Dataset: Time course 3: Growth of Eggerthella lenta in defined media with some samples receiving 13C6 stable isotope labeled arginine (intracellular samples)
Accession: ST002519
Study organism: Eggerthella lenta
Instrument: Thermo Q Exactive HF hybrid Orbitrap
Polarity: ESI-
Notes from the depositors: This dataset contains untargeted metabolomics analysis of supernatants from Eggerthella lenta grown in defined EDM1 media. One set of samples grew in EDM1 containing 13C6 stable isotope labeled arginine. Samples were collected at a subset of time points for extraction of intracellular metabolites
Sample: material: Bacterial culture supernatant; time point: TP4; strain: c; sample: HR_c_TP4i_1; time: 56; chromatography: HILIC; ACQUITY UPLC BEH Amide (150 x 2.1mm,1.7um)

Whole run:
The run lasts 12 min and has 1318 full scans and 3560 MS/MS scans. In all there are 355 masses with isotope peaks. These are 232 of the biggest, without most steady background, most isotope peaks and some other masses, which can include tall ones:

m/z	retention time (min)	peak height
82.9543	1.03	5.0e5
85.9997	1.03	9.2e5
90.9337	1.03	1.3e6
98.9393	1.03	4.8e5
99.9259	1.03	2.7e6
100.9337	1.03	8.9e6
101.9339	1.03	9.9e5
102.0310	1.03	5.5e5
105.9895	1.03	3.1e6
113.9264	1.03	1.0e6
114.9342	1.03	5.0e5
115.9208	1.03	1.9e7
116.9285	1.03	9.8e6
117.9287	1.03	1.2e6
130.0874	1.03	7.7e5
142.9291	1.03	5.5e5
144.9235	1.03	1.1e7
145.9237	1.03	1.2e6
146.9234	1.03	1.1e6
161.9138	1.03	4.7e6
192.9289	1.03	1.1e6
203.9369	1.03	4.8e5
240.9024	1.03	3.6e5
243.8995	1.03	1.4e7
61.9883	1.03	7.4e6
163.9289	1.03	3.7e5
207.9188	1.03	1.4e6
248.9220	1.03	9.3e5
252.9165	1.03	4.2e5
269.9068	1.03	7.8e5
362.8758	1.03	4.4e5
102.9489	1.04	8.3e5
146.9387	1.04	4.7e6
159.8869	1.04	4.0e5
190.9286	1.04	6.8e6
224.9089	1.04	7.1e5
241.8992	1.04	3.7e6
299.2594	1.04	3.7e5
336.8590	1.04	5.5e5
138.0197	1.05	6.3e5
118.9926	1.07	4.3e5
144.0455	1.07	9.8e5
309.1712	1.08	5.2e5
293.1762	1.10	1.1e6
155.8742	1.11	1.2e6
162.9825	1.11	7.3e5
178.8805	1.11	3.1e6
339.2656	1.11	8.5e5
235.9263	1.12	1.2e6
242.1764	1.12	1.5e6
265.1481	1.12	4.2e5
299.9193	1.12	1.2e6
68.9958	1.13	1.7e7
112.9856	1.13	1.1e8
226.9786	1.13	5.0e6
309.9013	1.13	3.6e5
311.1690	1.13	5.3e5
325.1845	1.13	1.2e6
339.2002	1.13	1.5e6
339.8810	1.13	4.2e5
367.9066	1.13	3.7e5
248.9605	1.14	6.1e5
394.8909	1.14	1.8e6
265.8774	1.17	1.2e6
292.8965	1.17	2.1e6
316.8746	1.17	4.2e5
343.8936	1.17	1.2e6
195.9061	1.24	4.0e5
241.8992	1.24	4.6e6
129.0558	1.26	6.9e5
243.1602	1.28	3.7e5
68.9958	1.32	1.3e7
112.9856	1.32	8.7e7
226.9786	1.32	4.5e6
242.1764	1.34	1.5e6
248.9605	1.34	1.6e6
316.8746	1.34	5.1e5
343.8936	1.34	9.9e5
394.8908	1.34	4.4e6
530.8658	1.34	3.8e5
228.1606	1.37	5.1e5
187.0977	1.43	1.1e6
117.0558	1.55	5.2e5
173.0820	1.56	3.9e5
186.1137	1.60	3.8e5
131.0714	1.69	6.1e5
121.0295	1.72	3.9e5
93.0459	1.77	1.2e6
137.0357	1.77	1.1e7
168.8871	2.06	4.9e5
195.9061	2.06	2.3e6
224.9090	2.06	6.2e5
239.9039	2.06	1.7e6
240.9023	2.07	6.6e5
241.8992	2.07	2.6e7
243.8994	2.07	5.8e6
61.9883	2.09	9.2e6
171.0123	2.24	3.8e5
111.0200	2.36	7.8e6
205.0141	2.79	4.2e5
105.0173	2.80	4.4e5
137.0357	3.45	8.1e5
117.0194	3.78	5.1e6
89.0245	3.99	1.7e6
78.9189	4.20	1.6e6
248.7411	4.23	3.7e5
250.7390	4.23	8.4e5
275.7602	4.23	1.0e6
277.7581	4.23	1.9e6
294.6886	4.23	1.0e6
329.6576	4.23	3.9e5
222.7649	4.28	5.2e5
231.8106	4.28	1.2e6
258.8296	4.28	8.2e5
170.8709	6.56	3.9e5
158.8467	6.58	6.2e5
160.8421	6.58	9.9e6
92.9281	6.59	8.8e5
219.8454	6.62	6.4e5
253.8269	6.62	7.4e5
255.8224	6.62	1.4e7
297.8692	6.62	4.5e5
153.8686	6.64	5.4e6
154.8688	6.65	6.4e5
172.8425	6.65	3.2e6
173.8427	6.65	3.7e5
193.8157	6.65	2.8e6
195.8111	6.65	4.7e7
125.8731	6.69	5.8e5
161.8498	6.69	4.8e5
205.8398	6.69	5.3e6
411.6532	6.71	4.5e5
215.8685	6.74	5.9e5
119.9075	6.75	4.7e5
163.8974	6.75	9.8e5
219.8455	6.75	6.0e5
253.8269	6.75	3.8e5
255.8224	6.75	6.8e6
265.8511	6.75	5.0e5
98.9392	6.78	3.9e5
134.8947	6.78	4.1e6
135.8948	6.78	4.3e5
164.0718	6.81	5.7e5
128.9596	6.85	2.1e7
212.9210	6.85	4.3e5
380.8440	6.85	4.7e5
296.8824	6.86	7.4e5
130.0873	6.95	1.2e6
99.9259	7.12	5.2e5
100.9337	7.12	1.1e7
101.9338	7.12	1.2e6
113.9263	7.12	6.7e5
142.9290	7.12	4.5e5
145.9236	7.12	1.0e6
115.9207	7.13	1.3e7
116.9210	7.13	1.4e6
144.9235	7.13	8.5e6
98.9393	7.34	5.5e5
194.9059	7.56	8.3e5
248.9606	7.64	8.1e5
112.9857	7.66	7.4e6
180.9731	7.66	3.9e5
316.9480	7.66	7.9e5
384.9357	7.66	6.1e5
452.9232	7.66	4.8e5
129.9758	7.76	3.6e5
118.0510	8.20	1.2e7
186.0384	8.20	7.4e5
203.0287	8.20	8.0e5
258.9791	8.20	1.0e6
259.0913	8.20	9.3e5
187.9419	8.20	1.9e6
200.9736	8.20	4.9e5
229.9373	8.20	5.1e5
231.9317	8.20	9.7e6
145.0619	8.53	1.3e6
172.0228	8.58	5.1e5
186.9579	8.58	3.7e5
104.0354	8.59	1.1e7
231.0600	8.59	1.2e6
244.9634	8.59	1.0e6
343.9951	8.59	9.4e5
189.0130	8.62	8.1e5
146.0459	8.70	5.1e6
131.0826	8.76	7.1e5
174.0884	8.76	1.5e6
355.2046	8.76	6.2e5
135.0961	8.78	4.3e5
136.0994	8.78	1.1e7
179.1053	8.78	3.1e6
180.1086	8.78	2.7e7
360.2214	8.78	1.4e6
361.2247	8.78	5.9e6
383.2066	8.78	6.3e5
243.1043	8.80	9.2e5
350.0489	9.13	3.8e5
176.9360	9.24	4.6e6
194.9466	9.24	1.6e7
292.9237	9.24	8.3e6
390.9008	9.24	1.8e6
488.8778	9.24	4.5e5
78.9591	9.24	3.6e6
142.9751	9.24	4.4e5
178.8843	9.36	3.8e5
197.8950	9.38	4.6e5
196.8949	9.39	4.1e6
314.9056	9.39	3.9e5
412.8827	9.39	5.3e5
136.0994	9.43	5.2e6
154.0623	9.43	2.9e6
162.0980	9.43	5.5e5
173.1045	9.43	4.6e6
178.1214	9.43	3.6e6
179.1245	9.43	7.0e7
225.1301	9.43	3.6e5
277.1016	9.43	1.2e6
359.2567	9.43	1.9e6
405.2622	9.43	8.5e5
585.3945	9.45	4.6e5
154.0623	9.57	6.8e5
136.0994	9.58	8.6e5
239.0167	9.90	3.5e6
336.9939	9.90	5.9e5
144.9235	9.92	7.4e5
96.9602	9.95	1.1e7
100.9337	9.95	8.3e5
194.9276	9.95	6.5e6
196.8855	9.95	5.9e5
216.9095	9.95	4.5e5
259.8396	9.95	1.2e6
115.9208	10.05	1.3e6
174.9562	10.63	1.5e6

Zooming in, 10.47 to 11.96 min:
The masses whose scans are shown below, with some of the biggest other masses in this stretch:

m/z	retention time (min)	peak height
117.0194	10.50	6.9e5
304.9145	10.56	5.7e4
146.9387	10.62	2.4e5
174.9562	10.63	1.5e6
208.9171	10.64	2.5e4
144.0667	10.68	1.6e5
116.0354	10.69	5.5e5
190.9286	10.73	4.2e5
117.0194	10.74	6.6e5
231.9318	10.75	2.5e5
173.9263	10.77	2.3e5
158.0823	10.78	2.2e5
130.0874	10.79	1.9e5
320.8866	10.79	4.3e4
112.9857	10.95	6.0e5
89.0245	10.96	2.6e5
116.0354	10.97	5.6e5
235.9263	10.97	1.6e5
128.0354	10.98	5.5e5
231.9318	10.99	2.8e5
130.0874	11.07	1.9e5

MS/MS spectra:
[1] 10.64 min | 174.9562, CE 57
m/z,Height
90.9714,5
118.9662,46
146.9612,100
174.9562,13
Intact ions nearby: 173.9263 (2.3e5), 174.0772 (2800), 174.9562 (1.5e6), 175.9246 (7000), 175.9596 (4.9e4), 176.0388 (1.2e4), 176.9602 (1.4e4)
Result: Probably not a sample metabolite as such: calcium adduct ion, CaC3H3O6-.

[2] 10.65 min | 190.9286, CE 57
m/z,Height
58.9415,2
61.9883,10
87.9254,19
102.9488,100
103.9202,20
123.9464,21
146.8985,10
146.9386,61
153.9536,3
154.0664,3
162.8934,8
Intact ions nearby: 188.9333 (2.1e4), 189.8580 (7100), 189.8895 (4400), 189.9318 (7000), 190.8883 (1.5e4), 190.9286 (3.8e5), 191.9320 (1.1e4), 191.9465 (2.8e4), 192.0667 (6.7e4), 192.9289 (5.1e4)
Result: Reads as inorganic or metal-containing ion.

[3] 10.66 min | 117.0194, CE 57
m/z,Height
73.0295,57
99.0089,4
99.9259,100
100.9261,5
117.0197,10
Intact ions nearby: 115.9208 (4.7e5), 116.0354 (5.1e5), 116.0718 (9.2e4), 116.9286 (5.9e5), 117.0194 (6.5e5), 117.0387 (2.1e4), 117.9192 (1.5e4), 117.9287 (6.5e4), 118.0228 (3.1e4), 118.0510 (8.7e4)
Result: [M-H]- of C4H6O4, probably Succinic acid, O=C(O)CCC(=O)O. The spectrum may be mixed.

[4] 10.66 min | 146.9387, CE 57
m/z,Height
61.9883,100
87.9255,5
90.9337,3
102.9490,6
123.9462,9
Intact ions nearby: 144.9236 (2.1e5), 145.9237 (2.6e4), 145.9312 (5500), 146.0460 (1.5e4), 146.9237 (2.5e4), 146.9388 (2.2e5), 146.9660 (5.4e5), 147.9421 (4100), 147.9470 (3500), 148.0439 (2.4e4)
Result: Reads as inorganic or metal-containing ion. The spectrum may be mixed.

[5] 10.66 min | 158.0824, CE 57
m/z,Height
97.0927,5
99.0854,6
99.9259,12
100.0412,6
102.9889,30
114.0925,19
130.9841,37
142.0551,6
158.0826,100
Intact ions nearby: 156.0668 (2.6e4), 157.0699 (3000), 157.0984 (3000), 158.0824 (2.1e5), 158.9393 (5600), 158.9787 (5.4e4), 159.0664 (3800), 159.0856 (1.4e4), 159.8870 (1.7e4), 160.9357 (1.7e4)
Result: Ion C7H12NO3-, likely [M-H]- of C7H13NO3; structure open.

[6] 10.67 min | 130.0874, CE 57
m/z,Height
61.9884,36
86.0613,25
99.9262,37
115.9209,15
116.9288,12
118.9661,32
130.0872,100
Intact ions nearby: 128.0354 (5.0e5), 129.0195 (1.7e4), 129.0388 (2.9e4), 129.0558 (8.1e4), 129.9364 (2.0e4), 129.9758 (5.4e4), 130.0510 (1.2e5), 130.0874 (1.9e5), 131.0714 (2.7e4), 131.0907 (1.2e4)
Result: Best ion formula, uncertain: C6H12NO2-. Some main peaks are unassigned, so the spectrum may be mixed. The spectrum may be mixed.

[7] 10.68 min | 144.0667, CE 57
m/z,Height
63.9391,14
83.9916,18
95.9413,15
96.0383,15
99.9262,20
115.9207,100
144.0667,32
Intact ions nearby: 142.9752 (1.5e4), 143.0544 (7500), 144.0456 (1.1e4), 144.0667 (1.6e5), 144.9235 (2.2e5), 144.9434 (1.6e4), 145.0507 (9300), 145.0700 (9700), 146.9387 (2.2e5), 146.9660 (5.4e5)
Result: Ion formula C6H10NO3-; adduct and structure open. This scan alone may not settle the call. Some main peaks are unassigned, so the spectrum may be mixed.

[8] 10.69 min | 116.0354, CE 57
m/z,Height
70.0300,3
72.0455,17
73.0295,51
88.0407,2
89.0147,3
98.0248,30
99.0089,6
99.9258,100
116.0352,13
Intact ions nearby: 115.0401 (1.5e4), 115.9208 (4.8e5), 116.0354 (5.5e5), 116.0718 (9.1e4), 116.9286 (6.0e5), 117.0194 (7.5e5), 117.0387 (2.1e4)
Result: Ion formula C4H6NO3-; adduct and structure open. The spectrum may be mixed.

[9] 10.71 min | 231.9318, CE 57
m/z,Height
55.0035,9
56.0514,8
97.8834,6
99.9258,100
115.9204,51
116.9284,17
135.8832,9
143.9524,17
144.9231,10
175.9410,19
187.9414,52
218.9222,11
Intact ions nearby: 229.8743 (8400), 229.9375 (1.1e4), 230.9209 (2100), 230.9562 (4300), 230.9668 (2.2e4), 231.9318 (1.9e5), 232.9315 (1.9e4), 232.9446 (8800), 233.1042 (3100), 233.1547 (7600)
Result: Reads as inorganic or metal-containing ion.

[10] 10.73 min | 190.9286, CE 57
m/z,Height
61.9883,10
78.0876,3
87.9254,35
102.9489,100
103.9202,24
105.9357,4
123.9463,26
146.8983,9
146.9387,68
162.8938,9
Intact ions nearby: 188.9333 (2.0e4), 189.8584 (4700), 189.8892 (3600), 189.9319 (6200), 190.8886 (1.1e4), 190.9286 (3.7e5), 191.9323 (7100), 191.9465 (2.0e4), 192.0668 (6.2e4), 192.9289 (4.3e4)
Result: Reads as inorganic or metal-containing ion.

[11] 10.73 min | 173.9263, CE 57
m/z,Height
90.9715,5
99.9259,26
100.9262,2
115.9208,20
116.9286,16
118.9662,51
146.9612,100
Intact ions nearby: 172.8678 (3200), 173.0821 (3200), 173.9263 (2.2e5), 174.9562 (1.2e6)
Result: Reads as inorganic or metal-containing ion.

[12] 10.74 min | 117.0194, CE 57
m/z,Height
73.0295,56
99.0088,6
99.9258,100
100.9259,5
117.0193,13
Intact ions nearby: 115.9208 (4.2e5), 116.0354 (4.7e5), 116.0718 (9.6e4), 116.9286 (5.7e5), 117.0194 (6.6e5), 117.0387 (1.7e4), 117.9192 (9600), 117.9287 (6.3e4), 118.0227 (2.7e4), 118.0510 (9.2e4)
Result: [M-H]- of C4H6O4, probably Succinic acid, O=C(O)CCC(=O)O. The spectrum may be mixed.

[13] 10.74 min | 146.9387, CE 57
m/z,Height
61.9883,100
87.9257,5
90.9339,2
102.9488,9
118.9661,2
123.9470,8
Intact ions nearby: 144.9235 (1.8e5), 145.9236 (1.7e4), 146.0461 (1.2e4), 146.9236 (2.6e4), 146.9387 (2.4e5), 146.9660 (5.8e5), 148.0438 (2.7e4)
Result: Reads as inorganic or metal-containing ion. The spectrum may be mixed.

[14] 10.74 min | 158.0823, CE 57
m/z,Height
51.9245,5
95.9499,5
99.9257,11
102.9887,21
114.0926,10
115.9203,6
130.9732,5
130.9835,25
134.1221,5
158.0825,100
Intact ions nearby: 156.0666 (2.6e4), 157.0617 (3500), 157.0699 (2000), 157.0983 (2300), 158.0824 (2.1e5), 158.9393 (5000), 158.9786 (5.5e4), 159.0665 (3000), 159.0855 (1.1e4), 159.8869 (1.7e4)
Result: Ion C7H12NO3-, likely [M-H]- of C7H13NO3; structure open.

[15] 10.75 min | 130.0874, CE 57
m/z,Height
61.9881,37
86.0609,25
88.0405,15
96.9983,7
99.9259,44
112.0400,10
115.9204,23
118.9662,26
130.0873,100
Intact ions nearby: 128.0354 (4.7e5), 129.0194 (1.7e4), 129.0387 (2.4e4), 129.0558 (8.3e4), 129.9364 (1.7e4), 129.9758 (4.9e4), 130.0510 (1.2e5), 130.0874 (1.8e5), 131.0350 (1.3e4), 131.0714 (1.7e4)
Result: Ion formula C6H12NO2-; adduct and structure open. The spectrum may be mixed.

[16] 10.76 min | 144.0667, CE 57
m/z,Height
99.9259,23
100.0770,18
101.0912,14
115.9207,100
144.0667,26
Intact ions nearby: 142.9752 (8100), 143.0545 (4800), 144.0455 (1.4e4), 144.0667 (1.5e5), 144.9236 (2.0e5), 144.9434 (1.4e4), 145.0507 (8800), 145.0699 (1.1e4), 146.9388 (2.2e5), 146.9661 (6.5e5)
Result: Best ion formula, uncertain: C6H10NO3-. Some main peaks are unassigned, so the spectrum may be mixed.

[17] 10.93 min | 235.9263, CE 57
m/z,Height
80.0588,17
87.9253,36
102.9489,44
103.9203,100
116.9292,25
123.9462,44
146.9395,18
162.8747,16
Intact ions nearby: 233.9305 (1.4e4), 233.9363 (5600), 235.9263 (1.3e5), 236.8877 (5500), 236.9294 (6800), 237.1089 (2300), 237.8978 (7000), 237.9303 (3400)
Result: Reads as inorganic or metal-containing ion.

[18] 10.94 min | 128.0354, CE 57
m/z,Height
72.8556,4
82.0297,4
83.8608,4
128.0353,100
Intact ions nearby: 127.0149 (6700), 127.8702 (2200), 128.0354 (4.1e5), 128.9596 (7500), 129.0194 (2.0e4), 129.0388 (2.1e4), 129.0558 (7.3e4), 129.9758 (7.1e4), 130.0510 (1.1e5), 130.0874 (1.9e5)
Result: Ion formula C5H6NO3-; adduct and structure open. This scan alone may not settle the call.

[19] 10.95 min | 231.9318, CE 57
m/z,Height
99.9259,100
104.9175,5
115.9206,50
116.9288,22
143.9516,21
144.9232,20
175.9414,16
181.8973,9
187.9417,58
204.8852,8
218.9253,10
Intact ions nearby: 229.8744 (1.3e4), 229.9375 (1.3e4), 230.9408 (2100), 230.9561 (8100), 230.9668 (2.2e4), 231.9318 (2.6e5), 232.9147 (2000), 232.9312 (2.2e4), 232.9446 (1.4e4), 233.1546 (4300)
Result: Reads as inorganic or metal-containing ion.

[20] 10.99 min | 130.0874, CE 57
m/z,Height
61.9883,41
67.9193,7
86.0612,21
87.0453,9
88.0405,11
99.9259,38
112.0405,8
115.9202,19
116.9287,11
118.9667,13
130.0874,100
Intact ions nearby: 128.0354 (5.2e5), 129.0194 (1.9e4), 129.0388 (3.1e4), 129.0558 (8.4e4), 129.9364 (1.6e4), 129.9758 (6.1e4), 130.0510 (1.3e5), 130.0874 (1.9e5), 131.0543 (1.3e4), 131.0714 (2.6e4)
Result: Ion formula C6H12NO2-; adduct and structure open. The spectrum may be mixed.

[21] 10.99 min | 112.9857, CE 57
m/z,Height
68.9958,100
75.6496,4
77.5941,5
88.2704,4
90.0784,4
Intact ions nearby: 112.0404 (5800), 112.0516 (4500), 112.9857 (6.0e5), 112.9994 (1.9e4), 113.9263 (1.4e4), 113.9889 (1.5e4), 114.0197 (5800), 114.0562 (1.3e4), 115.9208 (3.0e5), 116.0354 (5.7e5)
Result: [M-H]- of C2HF3O2, probably Trifluoroacetic acid, O=C(O)C(F)(F)F. Likely class: Carboxylic acids and derivatives. This scan alone may not settle the call.
Peaks: 68.9958 = CF3- loss of CO2
Candidates for C2HF3O2 [M-H]-, with the chance of each: Trifluoroacetic acid, O=C(O)C(F)(F)F (0.72); none of these (0.28)

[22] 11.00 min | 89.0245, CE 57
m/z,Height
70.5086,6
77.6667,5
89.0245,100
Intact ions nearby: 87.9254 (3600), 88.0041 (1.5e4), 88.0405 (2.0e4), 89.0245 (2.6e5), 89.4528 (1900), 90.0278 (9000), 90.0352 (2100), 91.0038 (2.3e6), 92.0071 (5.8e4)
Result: Best ion formula, uncertain: C3H5O3-. This scan alone may not settle the call.

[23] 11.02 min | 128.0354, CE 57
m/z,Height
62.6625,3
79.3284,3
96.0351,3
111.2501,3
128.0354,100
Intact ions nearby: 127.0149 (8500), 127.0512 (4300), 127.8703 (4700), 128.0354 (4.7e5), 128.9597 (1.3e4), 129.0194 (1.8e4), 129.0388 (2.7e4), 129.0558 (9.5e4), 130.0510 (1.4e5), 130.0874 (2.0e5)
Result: Best ion formula, uncertain: C5H6NO3-. This scan alone may not settle the call.

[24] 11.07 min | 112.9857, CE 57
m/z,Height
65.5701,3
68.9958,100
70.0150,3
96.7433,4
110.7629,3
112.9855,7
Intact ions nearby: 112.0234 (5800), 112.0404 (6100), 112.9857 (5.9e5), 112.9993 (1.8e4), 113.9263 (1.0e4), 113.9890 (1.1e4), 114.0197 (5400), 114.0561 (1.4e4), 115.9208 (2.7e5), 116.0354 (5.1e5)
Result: [M-H]- of C2HF3O2; best candidate, uncertain: Trifluoroacetic acid, O=C(O)C(F)(F)F. Likely class: Carboxylic acids and derivatives. This scan alone may not settle the call.
Peaks: 68.9958 = CF3- loss of CO2; 112.9855 = precursor
Candidates for C2HF3O2 [M-H]-, with the chance of each: Trifluoroacetic acid, O=C(O)C(F)(F)F (0.63); 2,2-difluoro-2-hydroxyacetyl fluoride, O=C(F)C(O)(F)F (0.05); 3,3,4-trifluorodioxetane, FC1OOC1(F)F (0.03); none of these (0.29)

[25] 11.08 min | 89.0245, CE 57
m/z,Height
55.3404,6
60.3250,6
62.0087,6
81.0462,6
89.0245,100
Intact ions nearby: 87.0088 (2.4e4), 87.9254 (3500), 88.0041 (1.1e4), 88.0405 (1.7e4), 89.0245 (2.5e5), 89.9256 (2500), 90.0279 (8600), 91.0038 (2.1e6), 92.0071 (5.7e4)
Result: Ion formula C3H5O3-; adduct and structure open. This scan alone may not settle the call.

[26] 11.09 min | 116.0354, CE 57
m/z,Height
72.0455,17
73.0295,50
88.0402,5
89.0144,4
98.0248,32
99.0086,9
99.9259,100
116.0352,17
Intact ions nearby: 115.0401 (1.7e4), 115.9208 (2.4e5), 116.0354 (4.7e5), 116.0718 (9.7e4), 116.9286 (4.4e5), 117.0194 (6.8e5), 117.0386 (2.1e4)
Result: Ion formula C4H6NO3-; adduct and structure open.

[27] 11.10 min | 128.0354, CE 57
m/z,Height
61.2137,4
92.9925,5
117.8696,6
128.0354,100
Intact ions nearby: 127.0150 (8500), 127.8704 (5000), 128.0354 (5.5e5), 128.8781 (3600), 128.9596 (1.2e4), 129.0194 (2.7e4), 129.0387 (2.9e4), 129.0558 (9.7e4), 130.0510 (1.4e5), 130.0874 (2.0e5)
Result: Ion formula C5H6NO3-; adduct and structure open. This scan alone may not settle the call.

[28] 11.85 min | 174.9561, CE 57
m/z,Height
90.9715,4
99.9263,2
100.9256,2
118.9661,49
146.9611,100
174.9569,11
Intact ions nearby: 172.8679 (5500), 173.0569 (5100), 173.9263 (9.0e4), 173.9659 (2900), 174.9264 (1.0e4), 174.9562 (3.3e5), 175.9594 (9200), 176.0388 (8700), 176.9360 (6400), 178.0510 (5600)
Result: Probably not a sample metabolite as such: calcium adduct ion, CaC3H3O6-.

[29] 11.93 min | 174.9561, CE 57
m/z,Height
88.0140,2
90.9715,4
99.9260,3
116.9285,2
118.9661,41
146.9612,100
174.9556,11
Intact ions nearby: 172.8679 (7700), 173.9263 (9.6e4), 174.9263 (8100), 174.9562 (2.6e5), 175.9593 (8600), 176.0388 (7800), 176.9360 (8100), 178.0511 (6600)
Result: Probably not a sample metabolite as such: calcium adduct ion, CaC3H3O6-.

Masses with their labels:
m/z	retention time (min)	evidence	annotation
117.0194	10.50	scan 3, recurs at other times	likely Succinic acid, C4H6O4 [M-H]- (the spectrum may be mixed) (perhaps background, or a peak's tail)
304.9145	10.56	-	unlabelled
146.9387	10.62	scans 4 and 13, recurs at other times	probably an inorganic or metal-containing ion (perhaps background, or a peak's tail)
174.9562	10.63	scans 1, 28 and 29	probably a calcium adduct ion
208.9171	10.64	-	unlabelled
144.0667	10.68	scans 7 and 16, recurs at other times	probably C6H10NO3- (the spectrum may be mixed) (perhaps background, or a peak's tail)
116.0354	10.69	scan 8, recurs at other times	probably C4H6NO3- (the spectrum may be mixed) (perhaps background, or a peak's tail)
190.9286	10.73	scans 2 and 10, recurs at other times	probably an inorganic or metal-containing ion (perhaps background, or a peak's tail)
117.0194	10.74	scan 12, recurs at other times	likely Succinic acid, C4H6O4 [M-H]- (the spectrum may be mixed) (perhaps background, or a peak's tail)
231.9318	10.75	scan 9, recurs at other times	probably an inorganic or metal-containing ion (perhaps background, or a peak's tail)
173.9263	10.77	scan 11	probably an inorganic or metal-containing ion
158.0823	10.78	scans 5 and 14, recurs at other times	probably C7H13NO3 [M-H]- (perhaps background, or a peak's tail)
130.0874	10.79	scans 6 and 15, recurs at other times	tentatively C6H12NO2- (the spectrum may be mixed) (perhaps background, or a peak's tail)
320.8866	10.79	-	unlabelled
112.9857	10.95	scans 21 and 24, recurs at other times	likely Trifluoroacetic acid, C2HF3O2 [M-H]-, usually a lab contaminant (perhaps background, or a peak's tail)
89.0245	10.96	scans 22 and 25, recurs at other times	tentatively C3H5O3- (perhaps background, or a peak's tail)
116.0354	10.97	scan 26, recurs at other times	probably C4H6NO3- (perhaps background, or a peak's tail)
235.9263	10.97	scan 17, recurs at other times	probably an inorganic or metal-containing ion (perhaps background, or a peak's tail)
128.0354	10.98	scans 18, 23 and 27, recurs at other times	probably C5H6NO3- (perhaps background, or a peak's tail)
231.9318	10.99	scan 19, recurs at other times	probably an inorganic or metal-containing ion (perhaps background, or a peak's tail)
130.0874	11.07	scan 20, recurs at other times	probably C6H12NO2- (the spectrum may be mixed) (perhaps background, or a peak's tail)